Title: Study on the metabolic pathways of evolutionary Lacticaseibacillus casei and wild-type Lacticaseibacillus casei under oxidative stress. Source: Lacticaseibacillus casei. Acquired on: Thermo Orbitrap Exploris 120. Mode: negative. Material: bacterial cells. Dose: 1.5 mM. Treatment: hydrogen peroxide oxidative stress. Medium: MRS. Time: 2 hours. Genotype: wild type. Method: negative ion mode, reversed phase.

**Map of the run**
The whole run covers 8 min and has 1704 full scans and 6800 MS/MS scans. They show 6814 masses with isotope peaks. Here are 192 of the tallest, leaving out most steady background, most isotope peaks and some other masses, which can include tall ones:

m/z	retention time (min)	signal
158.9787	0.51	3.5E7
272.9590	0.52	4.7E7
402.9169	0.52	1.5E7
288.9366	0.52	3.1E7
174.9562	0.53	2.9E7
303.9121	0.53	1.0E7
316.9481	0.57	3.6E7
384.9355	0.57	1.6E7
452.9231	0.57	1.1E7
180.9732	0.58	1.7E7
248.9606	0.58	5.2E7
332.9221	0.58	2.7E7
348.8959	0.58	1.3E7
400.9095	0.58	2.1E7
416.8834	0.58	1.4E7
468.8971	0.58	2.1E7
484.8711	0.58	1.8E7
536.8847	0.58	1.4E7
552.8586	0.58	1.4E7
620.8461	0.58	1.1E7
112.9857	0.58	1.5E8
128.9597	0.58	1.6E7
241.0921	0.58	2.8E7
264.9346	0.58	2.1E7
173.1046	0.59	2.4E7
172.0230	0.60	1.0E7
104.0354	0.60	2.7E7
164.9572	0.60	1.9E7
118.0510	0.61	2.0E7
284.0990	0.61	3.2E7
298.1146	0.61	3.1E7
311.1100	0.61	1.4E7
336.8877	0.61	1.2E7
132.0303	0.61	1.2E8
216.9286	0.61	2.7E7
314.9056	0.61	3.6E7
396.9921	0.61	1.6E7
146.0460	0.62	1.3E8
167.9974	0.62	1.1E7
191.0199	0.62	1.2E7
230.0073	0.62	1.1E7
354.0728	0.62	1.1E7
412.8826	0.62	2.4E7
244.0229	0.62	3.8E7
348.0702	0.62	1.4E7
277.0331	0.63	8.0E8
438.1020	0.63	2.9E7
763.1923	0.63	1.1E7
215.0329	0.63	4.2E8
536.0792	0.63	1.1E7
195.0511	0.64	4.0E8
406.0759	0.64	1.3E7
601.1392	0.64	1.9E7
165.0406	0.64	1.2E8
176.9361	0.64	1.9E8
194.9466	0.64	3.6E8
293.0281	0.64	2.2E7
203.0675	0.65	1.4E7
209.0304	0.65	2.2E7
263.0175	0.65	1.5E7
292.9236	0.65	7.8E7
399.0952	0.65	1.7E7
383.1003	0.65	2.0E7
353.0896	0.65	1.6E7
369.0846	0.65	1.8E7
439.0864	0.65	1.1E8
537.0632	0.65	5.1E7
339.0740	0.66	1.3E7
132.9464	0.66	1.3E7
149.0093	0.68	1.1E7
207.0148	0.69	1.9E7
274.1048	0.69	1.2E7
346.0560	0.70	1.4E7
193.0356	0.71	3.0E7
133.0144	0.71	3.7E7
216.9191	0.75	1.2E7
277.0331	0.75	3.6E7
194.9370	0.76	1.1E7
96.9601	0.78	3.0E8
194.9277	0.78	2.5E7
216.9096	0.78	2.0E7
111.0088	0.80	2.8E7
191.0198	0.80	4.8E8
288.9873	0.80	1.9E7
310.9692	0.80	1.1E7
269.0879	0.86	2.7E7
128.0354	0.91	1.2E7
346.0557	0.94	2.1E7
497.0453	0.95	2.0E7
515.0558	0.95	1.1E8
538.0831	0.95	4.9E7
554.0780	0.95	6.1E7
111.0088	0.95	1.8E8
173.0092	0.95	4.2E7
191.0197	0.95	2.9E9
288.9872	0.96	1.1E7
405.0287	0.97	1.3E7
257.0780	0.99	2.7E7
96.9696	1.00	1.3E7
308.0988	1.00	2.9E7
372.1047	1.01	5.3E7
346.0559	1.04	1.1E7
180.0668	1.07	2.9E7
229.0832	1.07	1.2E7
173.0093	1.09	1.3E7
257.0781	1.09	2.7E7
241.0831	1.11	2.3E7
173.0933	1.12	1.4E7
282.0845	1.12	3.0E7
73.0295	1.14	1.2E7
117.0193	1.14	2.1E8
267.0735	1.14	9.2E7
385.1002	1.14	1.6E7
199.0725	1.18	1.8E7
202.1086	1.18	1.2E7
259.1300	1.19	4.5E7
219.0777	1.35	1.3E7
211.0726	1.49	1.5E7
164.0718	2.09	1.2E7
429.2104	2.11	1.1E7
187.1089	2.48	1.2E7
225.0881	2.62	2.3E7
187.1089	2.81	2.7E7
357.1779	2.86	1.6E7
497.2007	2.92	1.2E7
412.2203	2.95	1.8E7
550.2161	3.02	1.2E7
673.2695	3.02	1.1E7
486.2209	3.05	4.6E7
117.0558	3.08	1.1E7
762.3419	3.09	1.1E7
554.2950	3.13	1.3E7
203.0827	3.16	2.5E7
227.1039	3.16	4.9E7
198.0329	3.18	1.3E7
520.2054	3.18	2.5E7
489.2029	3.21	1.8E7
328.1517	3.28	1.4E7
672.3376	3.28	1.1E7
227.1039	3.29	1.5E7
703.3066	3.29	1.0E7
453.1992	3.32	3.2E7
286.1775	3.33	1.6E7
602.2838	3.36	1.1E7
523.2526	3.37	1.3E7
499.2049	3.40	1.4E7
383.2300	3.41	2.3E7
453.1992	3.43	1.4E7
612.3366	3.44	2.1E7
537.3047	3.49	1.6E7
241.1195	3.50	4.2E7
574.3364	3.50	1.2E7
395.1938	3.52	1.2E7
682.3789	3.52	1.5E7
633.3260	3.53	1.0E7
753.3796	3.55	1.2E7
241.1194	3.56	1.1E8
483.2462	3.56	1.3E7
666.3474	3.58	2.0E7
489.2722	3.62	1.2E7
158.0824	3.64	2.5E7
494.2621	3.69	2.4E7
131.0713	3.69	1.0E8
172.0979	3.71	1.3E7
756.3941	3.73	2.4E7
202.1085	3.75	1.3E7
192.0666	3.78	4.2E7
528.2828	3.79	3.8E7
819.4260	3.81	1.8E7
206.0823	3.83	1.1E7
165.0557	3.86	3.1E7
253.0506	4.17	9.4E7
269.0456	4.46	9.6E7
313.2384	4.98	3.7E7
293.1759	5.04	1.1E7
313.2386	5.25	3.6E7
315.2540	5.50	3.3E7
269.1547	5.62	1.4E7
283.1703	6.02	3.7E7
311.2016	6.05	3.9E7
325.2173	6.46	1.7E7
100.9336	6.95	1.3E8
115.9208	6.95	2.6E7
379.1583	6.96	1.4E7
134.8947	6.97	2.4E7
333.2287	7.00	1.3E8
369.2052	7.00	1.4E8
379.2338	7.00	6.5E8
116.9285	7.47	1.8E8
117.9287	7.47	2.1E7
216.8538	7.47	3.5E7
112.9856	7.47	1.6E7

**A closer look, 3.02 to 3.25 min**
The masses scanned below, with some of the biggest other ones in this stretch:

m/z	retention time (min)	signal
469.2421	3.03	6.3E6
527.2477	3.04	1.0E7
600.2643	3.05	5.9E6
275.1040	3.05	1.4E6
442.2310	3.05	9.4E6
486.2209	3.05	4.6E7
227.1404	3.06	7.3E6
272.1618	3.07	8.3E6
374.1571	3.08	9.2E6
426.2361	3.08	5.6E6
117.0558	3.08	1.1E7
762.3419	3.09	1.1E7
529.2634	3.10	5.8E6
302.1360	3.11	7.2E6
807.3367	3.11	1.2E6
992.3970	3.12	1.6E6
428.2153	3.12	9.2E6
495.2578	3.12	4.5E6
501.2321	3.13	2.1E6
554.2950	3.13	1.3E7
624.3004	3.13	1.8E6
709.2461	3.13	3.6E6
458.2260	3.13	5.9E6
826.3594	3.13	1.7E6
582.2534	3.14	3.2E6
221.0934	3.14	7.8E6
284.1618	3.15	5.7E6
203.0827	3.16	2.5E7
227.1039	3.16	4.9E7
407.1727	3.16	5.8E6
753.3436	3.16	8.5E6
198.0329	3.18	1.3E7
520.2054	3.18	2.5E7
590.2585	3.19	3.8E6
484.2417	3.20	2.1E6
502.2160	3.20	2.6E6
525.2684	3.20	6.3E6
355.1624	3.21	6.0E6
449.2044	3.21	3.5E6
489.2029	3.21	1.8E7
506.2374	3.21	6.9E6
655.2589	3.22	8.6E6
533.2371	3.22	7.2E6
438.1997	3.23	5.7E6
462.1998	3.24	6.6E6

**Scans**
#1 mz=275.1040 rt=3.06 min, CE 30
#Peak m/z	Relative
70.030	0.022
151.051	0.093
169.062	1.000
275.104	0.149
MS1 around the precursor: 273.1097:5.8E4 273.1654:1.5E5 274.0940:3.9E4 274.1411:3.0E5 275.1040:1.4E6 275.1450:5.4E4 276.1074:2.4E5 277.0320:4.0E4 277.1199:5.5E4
[M-H]- of C14H16N2O4; a weak lead is cyclo(3-Hydroxy-Pro-Tyr), O=C1NC(Cc2ccc(O)cc2)C(=O)N2CC(O)CC12 or something close to it. Confidence 0.52.
Fragment ions:
- m/z 151.051 C7H7N2O2-
- m/z 169.062 C7H9N2O3-
- m/z 275.104 C14H15N2O4- (precursor)

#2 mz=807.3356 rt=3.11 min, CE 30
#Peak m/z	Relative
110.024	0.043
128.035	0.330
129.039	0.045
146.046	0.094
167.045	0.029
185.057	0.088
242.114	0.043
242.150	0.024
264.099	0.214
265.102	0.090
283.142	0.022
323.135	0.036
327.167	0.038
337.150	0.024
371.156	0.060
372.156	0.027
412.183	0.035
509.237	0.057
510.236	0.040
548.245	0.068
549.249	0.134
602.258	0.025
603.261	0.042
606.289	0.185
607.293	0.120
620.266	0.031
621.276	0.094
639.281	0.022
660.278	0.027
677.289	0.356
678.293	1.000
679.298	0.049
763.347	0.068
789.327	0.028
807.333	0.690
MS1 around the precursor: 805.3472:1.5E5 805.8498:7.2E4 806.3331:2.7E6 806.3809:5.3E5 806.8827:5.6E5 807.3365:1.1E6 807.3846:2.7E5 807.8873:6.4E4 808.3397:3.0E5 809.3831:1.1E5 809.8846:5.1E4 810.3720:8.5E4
Ion formula probably C34H48N9O14-. The selected precursor is its M+1 isotope peak. Confidence 0.77.

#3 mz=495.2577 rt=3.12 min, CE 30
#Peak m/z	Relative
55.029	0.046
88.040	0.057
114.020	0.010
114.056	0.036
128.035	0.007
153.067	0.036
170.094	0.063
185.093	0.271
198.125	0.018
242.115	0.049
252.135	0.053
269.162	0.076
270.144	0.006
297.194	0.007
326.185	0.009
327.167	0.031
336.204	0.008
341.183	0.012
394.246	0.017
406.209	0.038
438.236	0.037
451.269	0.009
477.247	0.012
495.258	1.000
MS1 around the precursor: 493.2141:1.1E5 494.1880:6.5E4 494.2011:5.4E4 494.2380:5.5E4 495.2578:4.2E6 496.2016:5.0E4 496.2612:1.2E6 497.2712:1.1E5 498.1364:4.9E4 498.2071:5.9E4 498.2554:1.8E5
Likely CC(NC(=O)C1CCCN1C(=O)CNC(=O)C(NC(=O)C1CCCN1C(=O)CN)C(C)C)C(=O)O or a close isomer (C22H36N6O7, [M-H]-). Confidence 0.74. Class: Polypeptides.
Fragment ions:
- m/z 55.029 C2H3N2-
- m/z 88.040 C3H6NO2-
- m/z 114.056 C5H8NO2-
- m/z 153.067 C7H9N2O2-
- m/z 170.094 C7H12N3O2-
- m/z 185.093 C8H13N2O3-
- m/z 198.125 C9H16N3O2-
- m/z 242.115 C10H16N3O4-
- m/z 252.135 C12H18N3O3-
- m/z 269.162 C12H21N4O3-
- m/z 327.167 C14H23N4O5-
- m/z 341.183 C15H25N4O5-
- m/z 394.246 C19H32N5O4-
- m/z 406.209 C19H28N5O5- (loss of C3H7NO2)
- m/z 438.236 C20H32N5O6- (loss of C2H3NO)
- m/z 477.247 C22H33N6O6- (loss of H2O)
- m/z 495.258 C22H35N6O7- (precursor)

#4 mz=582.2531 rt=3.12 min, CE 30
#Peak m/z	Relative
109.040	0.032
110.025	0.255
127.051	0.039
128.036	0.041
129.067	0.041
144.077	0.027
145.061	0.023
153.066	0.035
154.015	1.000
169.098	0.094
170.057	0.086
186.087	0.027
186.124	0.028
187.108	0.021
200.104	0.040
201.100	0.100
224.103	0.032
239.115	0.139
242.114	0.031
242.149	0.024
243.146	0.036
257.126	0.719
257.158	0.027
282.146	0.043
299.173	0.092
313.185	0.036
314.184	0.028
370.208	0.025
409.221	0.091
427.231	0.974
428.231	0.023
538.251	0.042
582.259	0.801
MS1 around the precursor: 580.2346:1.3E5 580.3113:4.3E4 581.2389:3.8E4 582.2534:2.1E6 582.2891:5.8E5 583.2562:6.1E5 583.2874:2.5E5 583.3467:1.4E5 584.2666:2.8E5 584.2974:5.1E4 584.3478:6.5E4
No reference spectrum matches. Formula: undetermined. Fragments with one fitting formula: 170.057 C6H8N3O3-, 169.098 C8H13N2O2-, 154.015 C6H4NO4-, 110.025 C5H4NO2-.

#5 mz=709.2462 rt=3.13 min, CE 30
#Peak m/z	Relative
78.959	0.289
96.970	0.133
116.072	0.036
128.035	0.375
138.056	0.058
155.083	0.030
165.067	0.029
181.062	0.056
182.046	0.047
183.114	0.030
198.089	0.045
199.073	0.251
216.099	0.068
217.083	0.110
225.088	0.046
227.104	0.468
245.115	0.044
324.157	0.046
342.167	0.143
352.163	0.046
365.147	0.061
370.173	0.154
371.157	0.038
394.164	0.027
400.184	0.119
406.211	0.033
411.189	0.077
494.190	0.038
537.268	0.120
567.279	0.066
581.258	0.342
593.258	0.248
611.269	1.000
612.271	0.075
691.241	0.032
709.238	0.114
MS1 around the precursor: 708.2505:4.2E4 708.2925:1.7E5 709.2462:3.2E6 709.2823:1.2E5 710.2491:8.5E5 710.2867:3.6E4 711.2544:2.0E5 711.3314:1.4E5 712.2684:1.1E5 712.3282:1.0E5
Ion formula probably C27H42ClN6O14-. Another ion of the same compound would help confirm this. Confidence 0.55.
Fragment ions:
- m/z 78.959 CClO2-
- m/z 96.970 CH2ClO3-
- m/z 128.035 C5H6NO3-
- m/z 181.062 C8H9N2O3-
- m/z 198.089 C8H12N3O3-
- m/z 216.099 C8H14N3O4-
- m/z 225.088 C10H13N2O4-
- m/z 227.104 C10H15N2O4-
- m/z 245.115 C10H17N2O5-
- m/z 324.157 C15H22N3O5-
- m/z 342.167 C15H24N3O6-
- m/z 352.163 C15H22N5O5-
- m/z 365.147 C16H21N4O6-
- m/z 370.173 C15H24N5O6-
- m/z 400.184 C16H26N5O7-
- m/z 411.189 C18H27N4O7-
- m/z 567.279 C25H39N6O9-
- m/z 611.269 C26H39N6O11- (loss of CH3ClO3)
- m/z 709.238 C27H42ClN6O14- (precursor)

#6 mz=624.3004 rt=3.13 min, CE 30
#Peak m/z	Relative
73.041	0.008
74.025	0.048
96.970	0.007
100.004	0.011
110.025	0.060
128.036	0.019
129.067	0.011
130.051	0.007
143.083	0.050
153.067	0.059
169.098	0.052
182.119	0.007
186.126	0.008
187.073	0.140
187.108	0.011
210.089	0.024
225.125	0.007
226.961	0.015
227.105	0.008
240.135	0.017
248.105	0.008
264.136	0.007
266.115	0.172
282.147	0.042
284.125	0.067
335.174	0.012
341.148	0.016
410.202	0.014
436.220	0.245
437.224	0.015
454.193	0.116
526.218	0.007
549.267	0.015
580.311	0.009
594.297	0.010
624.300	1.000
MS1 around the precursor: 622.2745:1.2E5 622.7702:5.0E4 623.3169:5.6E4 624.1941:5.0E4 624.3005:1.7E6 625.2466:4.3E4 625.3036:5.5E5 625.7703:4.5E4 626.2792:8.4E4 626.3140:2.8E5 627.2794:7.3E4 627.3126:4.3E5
Ion C27H42N7O10-, likely [M-H]- of C27H43N7O10; structure open. Confidence 0.82.
Fragment ions:
- m/z 74.025 C2H4NO2-
- m/z 100.004 C3H2NO3-
- m/z 110.025 C5H4NO2-
- m/z 128.036 C5H6NO3-
- m/z 129.067 C5H9N2O2-
- m/z 143.083 C6H11N2O2-
- m/z 153.067 C7H9N2O2-
- m/z 169.098 C8H13N2O2-
- m/z 187.073 C7H11N2O4-
- m/z 210.089 C9H12N3O3-
- m/z 240.135 C11H18N3O3-
- m/z 266.115 C12H16N3O4-
- m/z 282.147 C14H16N7-
- m/z 284.125 C12H18N3O5-
- m/z 341.148 C14H21N4O6-
- m/z 549.267 C25H37N6O8- (loss of C2H5NO2)
- m/z 624.300 C27H42N7O10- (precursor)

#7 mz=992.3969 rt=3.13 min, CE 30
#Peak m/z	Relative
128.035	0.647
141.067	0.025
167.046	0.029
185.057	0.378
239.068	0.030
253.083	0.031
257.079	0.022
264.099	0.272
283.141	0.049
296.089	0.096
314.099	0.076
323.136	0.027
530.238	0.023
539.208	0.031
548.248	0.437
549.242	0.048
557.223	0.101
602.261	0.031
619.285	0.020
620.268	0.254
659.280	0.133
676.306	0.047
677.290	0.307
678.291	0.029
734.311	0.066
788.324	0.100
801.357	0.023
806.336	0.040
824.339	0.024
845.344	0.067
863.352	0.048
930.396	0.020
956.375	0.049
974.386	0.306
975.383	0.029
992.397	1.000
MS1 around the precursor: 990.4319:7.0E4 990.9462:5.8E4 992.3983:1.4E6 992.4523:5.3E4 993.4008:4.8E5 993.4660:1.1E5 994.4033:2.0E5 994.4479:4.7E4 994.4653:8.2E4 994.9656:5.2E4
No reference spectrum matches. Formula: undetermined. Mass differences fit H2O to 974.386. Fragments with one fitting formula: 128.035 C5H6NO3-.

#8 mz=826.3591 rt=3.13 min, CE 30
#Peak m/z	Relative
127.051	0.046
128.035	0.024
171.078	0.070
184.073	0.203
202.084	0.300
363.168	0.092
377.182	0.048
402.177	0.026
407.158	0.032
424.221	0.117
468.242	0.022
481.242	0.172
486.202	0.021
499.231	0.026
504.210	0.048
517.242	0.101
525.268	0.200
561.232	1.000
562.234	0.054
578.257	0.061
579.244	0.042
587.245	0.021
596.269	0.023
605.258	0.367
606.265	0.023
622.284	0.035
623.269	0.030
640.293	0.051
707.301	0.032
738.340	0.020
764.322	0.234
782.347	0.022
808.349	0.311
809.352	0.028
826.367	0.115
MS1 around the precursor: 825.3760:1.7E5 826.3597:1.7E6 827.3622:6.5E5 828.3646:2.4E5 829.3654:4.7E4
Ion formula probably C34H52N9O15-. Confidence 0.60.
Fragment ions:
- m/z 127.051 C5H7N2O2-
- m/z 171.078 C7H11N2O3-
- m/z 184.073 C7H10N3O3-
- m/z 202.084 C7H12N3O4-
- m/z 517.242 C24H33N6O7-
- m/z 764.322 C32H46N9O13- (loss of C2H6O2)
- m/z 808.349 C34H50N9O14- (loss of H2O)
- m/z 826.367 C34H52N9O15- (precursor)

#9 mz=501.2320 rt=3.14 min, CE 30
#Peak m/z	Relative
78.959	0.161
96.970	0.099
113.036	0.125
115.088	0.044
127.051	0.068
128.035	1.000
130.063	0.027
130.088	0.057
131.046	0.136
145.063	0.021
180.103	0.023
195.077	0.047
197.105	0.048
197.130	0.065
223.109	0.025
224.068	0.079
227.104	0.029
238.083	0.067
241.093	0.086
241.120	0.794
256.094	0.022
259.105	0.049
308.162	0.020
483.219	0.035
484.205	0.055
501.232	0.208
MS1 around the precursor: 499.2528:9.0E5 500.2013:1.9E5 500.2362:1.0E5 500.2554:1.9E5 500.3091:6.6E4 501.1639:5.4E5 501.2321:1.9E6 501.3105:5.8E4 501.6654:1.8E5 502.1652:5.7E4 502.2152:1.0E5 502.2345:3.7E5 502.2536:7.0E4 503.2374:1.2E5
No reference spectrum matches. Formula: undetermined. Fragments with one fitting formula: 130.088 C6H12NO2-, 128.035 C5H6NO3-, 127.051 C5H7N2O2-, 113.036 C4H5N2O2-.

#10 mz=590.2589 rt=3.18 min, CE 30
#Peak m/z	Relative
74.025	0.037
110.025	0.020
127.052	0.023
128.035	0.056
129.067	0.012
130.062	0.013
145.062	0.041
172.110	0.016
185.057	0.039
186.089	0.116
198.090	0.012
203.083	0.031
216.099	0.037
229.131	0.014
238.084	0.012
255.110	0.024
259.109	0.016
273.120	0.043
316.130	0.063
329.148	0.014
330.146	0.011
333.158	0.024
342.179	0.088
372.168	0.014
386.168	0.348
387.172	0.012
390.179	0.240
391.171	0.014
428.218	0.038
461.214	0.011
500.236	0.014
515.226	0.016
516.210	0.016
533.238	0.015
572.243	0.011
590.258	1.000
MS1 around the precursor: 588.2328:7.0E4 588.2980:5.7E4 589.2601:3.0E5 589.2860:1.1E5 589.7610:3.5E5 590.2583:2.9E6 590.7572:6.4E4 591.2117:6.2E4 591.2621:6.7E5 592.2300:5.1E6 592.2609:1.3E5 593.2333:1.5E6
Ion C26H36N7O9-, likely [M-H]- of C26H37N7O9; structure open. Confidence 0.94.
Fragment ions:
- m/z 74.025 C2H4NO2-
- m/z 110.025 C5H4NO2-
- m/z 127.052 C5H7N2O2-
- m/z 128.035 C5H6NO3-
- m/z 145.062 C5H9N2O3-
- m/z 172.110 C7H14N3O2-
- m/z 185.057 C7H9N2O4-
- m/z 186.089 C7H12N3O3-
- m/z 203.083 C11H11N2O2-
- m/z 216.099 C8H14N3O4-
- m/z 229.131 C9H17N4O3-
- m/z 255.110 C10H15N4O4-
- m/z 259.109 C14H15N2O3-
- m/z 273.120 C10H17N4O5-
- m/z 316.130 C16H18N3O4-
- m/z 333.158 C16H21N4O4-
- m/z 342.179 C14H24N5O5-
- m/z 372.168 C18H22N5O4-
- m/z 386.168 C15H24N5O7-
- m/z 390.179 C18H24N5O5-
- m/z 515.226 C24H31N6O7- (loss of C2H5NO2)
- m/z 516.210 C24H30N5O8- (loss of C2H6N2O)
- m/z 590.258 C26H36N7O9- (precursor)

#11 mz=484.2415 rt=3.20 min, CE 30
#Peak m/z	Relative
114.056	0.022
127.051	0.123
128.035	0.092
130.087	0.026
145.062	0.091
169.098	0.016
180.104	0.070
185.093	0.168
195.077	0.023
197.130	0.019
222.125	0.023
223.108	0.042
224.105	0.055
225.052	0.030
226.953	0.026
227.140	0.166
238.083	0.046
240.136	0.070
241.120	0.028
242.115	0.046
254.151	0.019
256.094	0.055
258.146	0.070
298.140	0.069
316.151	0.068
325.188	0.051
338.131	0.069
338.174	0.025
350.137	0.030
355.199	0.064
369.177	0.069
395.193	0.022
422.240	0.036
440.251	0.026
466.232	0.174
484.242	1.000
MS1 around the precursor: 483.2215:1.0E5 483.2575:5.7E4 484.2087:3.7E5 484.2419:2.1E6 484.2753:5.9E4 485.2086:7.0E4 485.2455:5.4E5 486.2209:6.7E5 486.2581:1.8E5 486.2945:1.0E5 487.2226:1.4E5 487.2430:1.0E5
Ion C21H34N5O8-, likely [M-H]- of C21H35N5O8; structure open. Confidence 0.99.
Fragment ions:
- m/z 114.056 C5H8NO2-
- m/z 127.051 C5H7N2O2-
- m/z 128.035 C5H6NO3-
- m/z 130.087 C6H12NO2-
- m/z 145.062 C5H9N2O3-
- m/z 169.098 C8H13N2O2-
- m/z 180.104 C10H14NO2-
- m/z 185.093 C8H13N2O3-
- m/z 195.077 C9H11N2O3-
- m/z 197.130 C10H17N2O2-
- m/z 222.125 C11H16N3O2-
- m/z 223.108 C11H15N2O3-
- m/z 224.105 C10H14N3O3-
- m/z 225.052 C9H9N2O5-
- m/z 227.140 C11H19N2O3-
- m/z 238.083 C10H12N3O4-
- m/z 240.136 C11H18N3O3-
- m/z 241.120 C11H17N2O4-
- m/z 242.115 C10H16N3O4-
- m/z 254.151 C12H20N3O3-
- m/z 256.094 C10H14N3O5-
- m/z 258.146 C11H20N3O4-
- m/z 298.140 C13H20N3O5-
- m/z 316.151 C13H22N3O6-
- m/z 325.188 C15H25N4O4-
- m/z 338.131 C10H20N5O8-
- m/z 350.137 C16H20N3O6-
- m/z 355.199 C16H27N4O5-
- m/z 395.193 C18H27N4O6- (loss of C3H7NO2)
- m/z 422.240 C20H32N5O5- (loss of CH2O3)
- m/z 440.251 C20H34N5O6- (loss of CO2)
- m/z 466.232 C21H32N5O7- (loss of H2O)
- m/z 484.242 C21H34N5O8- (precursor)

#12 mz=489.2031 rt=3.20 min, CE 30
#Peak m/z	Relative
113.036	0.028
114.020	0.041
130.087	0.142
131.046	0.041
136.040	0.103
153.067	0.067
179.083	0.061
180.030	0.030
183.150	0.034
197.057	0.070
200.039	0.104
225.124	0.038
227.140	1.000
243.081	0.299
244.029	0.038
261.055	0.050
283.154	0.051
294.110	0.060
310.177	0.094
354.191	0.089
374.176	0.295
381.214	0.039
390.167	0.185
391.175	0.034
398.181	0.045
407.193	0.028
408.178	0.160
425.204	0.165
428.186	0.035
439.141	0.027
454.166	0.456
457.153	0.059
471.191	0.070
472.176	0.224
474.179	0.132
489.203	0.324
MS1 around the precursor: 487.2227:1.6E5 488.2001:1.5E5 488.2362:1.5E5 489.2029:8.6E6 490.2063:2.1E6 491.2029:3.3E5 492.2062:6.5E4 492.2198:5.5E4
Ion C20H33N4O8S-, likely [M-H]- of C20H34N4O8S; structure open. Confidence 0.99. Class: Polypeptides.
Fragment ions:
- m/z 114.020 C4H4NO3-
- m/z 130.087 C6H12NO2-
- m/z 131.046 C4H7N2O3-
- m/z 136.040 C7H6NO2-
- m/z 153.067 C7H9N2O2-
- m/z 179.083 C9H11N2O2-
- m/z 197.057 C8H9N2O4-
- m/z 200.039 C8H10NO3S-
- m/z 227.140 C11H19N2O3-
- m/z 294.110 C13H16N3O5-
- m/z 310.177 C15H24N3O4-
- m/z 374.176 C16H28N3O5S-
- m/z 390.167 C19H24N3O6-
- m/z 398.181 C19H28NO8- (loss of CH5N3S)
- m/z 408.178 C19H26N3O7-
- m/z 425.204 C19H29N4O7- (loss of CH4OS)
- m/z 454.166 C20H28N3O7S- (loss of H2O + NH3)
- m/z 471.191 C20H31N4O7S- (loss of H2O)
- m/z 472.176 C20H30N3O8S- (loss of NH3)
- m/z 474.179 C19H30N4O8S-•
- m/z 489.203 C20H33N4O8S- (precursor)

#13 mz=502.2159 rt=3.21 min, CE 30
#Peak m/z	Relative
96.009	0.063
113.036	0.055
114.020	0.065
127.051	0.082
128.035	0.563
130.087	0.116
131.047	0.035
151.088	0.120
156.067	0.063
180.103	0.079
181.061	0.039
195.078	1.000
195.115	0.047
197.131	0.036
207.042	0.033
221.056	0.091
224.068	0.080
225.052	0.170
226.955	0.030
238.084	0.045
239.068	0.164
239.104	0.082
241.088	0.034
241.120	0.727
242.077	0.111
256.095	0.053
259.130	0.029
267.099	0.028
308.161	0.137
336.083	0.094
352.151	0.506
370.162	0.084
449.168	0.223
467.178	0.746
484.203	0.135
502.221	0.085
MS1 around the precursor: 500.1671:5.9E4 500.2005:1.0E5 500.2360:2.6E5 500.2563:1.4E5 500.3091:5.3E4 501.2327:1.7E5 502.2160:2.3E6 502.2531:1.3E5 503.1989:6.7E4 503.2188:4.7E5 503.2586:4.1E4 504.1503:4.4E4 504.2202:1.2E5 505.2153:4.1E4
Ion C20H32N5O10-, likely [M-H]- of C20H33N5O10; structure open. Confidence 1.00.
Fragment ions:
- m/z 96.009 C4H2NO2-
- m/z 113.036 C4H5N2O2-
- m/z 114.020 C4H4NO3-
- m/z 127.051 C5H7N2O2-
- m/z 128.035 C5H6NO3-
- m/z 130.087 C6H12NO2-
- m/z 151.088 C8H11N2O-
- m/z 156.067 C7H10NO3-
- m/z 180.103 C10H14NO2-
- m/z 195.078 C9H11N2O3-
- m/z 195.115 C10H15N2O2-
- m/z 221.056 C10H9N2O4-
- m/z 224.068 C9H10N3O4-
- m/z 225.052 C9H9N2O5-
- m/z 239.068 C10H11N2O5-
- m/z 239.104 C11H15N2O4-
- m/z 241.120 C11H17N2O4-
- m/z 256.095 C10H14N3O5-
- m/z 308.161 C15H22N3O4-
- m/z 352.151 C16H22N3O6-
- m/z 370.162 C16H24N3O7-
- m/z 449.168 C20H25N4O8- (loss of 2 H2O + NH3)
- m/z 467.178 C20H27N4O9- (loss of H2O + NH3)
- m/z 502.221 C20H32N5O10- (precursor)

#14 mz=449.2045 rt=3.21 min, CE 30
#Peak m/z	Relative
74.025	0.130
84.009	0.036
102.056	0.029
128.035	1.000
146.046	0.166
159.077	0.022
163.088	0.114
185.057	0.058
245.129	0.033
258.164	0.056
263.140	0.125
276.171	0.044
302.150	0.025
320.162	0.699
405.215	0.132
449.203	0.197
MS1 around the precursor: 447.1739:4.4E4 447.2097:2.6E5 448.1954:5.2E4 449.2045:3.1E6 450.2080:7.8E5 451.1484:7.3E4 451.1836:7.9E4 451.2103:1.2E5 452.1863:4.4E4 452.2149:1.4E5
The ion is C21H29N4O7-. Confidence 0.99.
Fragment ions:
- m/z 74.025 C2H4NO2-
- m/z 128.035 C5H6NO3-
- m/z 146.046 C5H8NO4-
- m/z 163.088 C9H11N2O-
- m/z 185.057 C7H9N2O4-
- m/z 263.140 C14H19N2O3-
- m/z 276.171 C15H22N3O2-
- m/z 320.162 C16H22N3O4-
- m/z 405.215 C20H29N4O5- (loss of CO2)
- m/z 449.203 C21H29N4O7- (precursor)

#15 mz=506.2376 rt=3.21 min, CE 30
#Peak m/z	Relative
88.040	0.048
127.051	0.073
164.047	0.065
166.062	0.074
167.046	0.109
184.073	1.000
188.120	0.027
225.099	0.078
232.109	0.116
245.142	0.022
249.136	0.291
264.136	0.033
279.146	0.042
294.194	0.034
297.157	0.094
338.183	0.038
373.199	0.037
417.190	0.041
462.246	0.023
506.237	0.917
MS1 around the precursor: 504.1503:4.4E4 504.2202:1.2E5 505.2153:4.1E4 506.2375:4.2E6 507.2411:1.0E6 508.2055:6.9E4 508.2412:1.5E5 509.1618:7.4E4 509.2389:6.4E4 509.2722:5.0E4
Ion C22H32N7O7-, likely [M-H]- of C22H33N7O7; structure open. Confidence 0.99.
Candidates for C22H33N7O7 [M-H]-, with the chance of each:
- 0.12 CC(C)CC(NC(=O)CNC(=O)C1CCC(=O)N1)C(=O)NC(Cc1cnc[nH]1)C(=O)NC(C)C(=O)O (in silico)
- 0.03 CCC(C)C(NC(=O)CNC(=O)C1CCC(=O)N1)C(=O)NC(Cc1cnc[nH]1)C(=O)NC(C)C(=O)O (in silico)
- 0.85 other
Fragment ions:
- m/z 88.040 C3H6NO2-
- m/z 127.051 C5H7N2O2-
- m/z 164.047 C7H6N3O2-
- m/z 166.062 C7H8N3O2-
- m/z 167.046 C7H7N2O3-
- m/z 184.073 C7H10N3O3-
- m/z 225.099 C9H13N4O3-
- m/z 232.109 C12H14N3O2-
- m/z 249.136 C12H17N4O2-
- m/z 297.157 C13H21N4O4-
- m/z 417.190 C19H25N6O5- (loss of C3H7NO2)
- m/z 506.237 C22H32N7O7- (precursor)

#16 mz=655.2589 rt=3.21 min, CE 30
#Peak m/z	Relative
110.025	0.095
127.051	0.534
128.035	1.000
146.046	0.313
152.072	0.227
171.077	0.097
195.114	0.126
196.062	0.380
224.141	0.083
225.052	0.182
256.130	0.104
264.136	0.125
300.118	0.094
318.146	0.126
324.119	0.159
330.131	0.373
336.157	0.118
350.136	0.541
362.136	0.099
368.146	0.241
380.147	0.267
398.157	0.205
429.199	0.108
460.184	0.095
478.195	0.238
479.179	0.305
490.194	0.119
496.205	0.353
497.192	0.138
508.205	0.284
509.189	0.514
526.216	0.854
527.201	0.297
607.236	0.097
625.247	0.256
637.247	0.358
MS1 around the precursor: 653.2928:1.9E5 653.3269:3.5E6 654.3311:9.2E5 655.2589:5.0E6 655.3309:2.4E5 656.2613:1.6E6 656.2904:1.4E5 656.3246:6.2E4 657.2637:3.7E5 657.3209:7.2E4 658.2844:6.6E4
Ion C27H39N6O13-, likely [M-H]- of C27H40N6O13; structure open. Confidence 0.97.
Candidates for C27H40N6O13 [M-H]-, with the chance of each:
- 0.13 CC(C)C(NC(=O)C(CC(=O)O)NC(=O)C1CCC(=O)N1)C(=O)N1CCCC1C(=O)NC(CO)C(=O)NC(CCC(=O)O)C(=O)O (in silico)
- 0.87 other
Fragment ions:
- m/z 110.025 C5H4NO2-
- m/z 127.051 C5H7N2O2-
- m/z 128.035 C5H6NO3-
- m/z 146.046 C5H8NO4-
- m/z 152.072 C8H10NO2-
- m/z 171.077 C7H11N2O3-
- m/z 195.114 C10H15N2O2-
- m/z 196.062 C9H10NO4-
- m/z 224.141 C11H18N3O2-
- m/z 225.052 C9H9N2O5-
- m/z 256.130 C11H18N3O4-
- m/z 264.136 C13H18N3O3-
- m/z 318.146 C16H20N3O4-
- m/z 324.119 C12H16N6O5-•
- m/z 330.131 C13H20N3O7-
- m/z 336.157 C16H22N3O5-
- m/z 350.136 C16H20N3O6-
- m/z 362.136 C17H20N3O6-
- m/z 368.146 C16H22N3O7-
- m/z 380.147 C17H22N3O7-
- m/z 398.157 C17H24N3O8-
- m/z 478.195 C21H28N5O8-
- m/z 479.179 C21H27N4O9-
- m/z 509.189 C22H29N4O10-
- m/z 526.216 C22H32N5O10-
- m/z 607.236 C26H35N6O11- (loss of CH4O2)
- m/z 625.247 C26H37N6O12- (loss of CH2O)
- m/z 637.247 C27H37N6O12- (loss of H2O)

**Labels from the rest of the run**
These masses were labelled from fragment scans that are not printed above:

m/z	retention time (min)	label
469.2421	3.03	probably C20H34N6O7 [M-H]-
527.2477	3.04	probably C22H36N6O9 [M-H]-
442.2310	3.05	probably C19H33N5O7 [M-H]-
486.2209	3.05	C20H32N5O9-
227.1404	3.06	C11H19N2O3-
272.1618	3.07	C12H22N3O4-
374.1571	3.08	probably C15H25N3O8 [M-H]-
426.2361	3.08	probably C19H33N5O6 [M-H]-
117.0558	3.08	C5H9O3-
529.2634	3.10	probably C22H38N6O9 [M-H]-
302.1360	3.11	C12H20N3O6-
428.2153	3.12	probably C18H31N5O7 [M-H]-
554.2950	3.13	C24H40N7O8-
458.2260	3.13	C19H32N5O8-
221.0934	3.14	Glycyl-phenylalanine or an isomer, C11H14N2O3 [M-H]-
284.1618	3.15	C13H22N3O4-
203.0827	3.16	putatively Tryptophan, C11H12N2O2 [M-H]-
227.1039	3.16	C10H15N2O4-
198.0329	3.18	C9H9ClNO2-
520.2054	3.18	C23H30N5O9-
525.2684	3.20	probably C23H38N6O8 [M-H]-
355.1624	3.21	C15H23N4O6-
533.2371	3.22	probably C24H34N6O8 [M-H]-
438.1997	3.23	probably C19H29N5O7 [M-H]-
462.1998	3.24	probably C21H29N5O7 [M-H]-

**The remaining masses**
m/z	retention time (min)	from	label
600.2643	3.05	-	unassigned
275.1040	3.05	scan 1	tentatively cyclo(3-Hydroxy-Pro-Tyr) or an isomer, C14H16N2O4 [M-H]-
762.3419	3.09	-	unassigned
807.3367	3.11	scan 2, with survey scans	probably an isotope peak of 806.3337
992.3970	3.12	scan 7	unassigned
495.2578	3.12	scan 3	likely CC(NC(=O)C1CCCN1C(=O)CNC(=O)C(NC(=O)C1CCCN1C(=O)CN)C(C)C)C(=O)O or an isomer, C22H36N6O7 [M-H]-
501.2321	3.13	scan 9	unassigned
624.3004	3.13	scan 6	probably C27H43N7O10 [M-H]-
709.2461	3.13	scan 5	tentatively C27H42ClN6O14-
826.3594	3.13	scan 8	tentatively C34H52N9O15-
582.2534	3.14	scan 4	unassigned
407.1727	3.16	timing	probably [2M-H]- of the molecule that gives 203.0827 (putatively Tryptophan)
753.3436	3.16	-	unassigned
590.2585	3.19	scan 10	probably C26H37N7O9 [M-H]-
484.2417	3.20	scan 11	probably C21H35N5O8 [M-H]-
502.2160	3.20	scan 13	probably C20H33N5O10 [M-H]-
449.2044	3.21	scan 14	C21H29N4O7-
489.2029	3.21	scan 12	probably C20H34N4O8S [M-H]-
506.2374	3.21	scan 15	probably C22H33N7O7 [M-H]-
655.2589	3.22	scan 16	probably C27H40N6O13 [M-H]-

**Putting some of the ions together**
- At 3.16 min, 2 masses probably come from one molecule, putatively Tryptophan (C11H12N2O2): 203.0827 [M-H]- and 407.1727 [2M-H]-.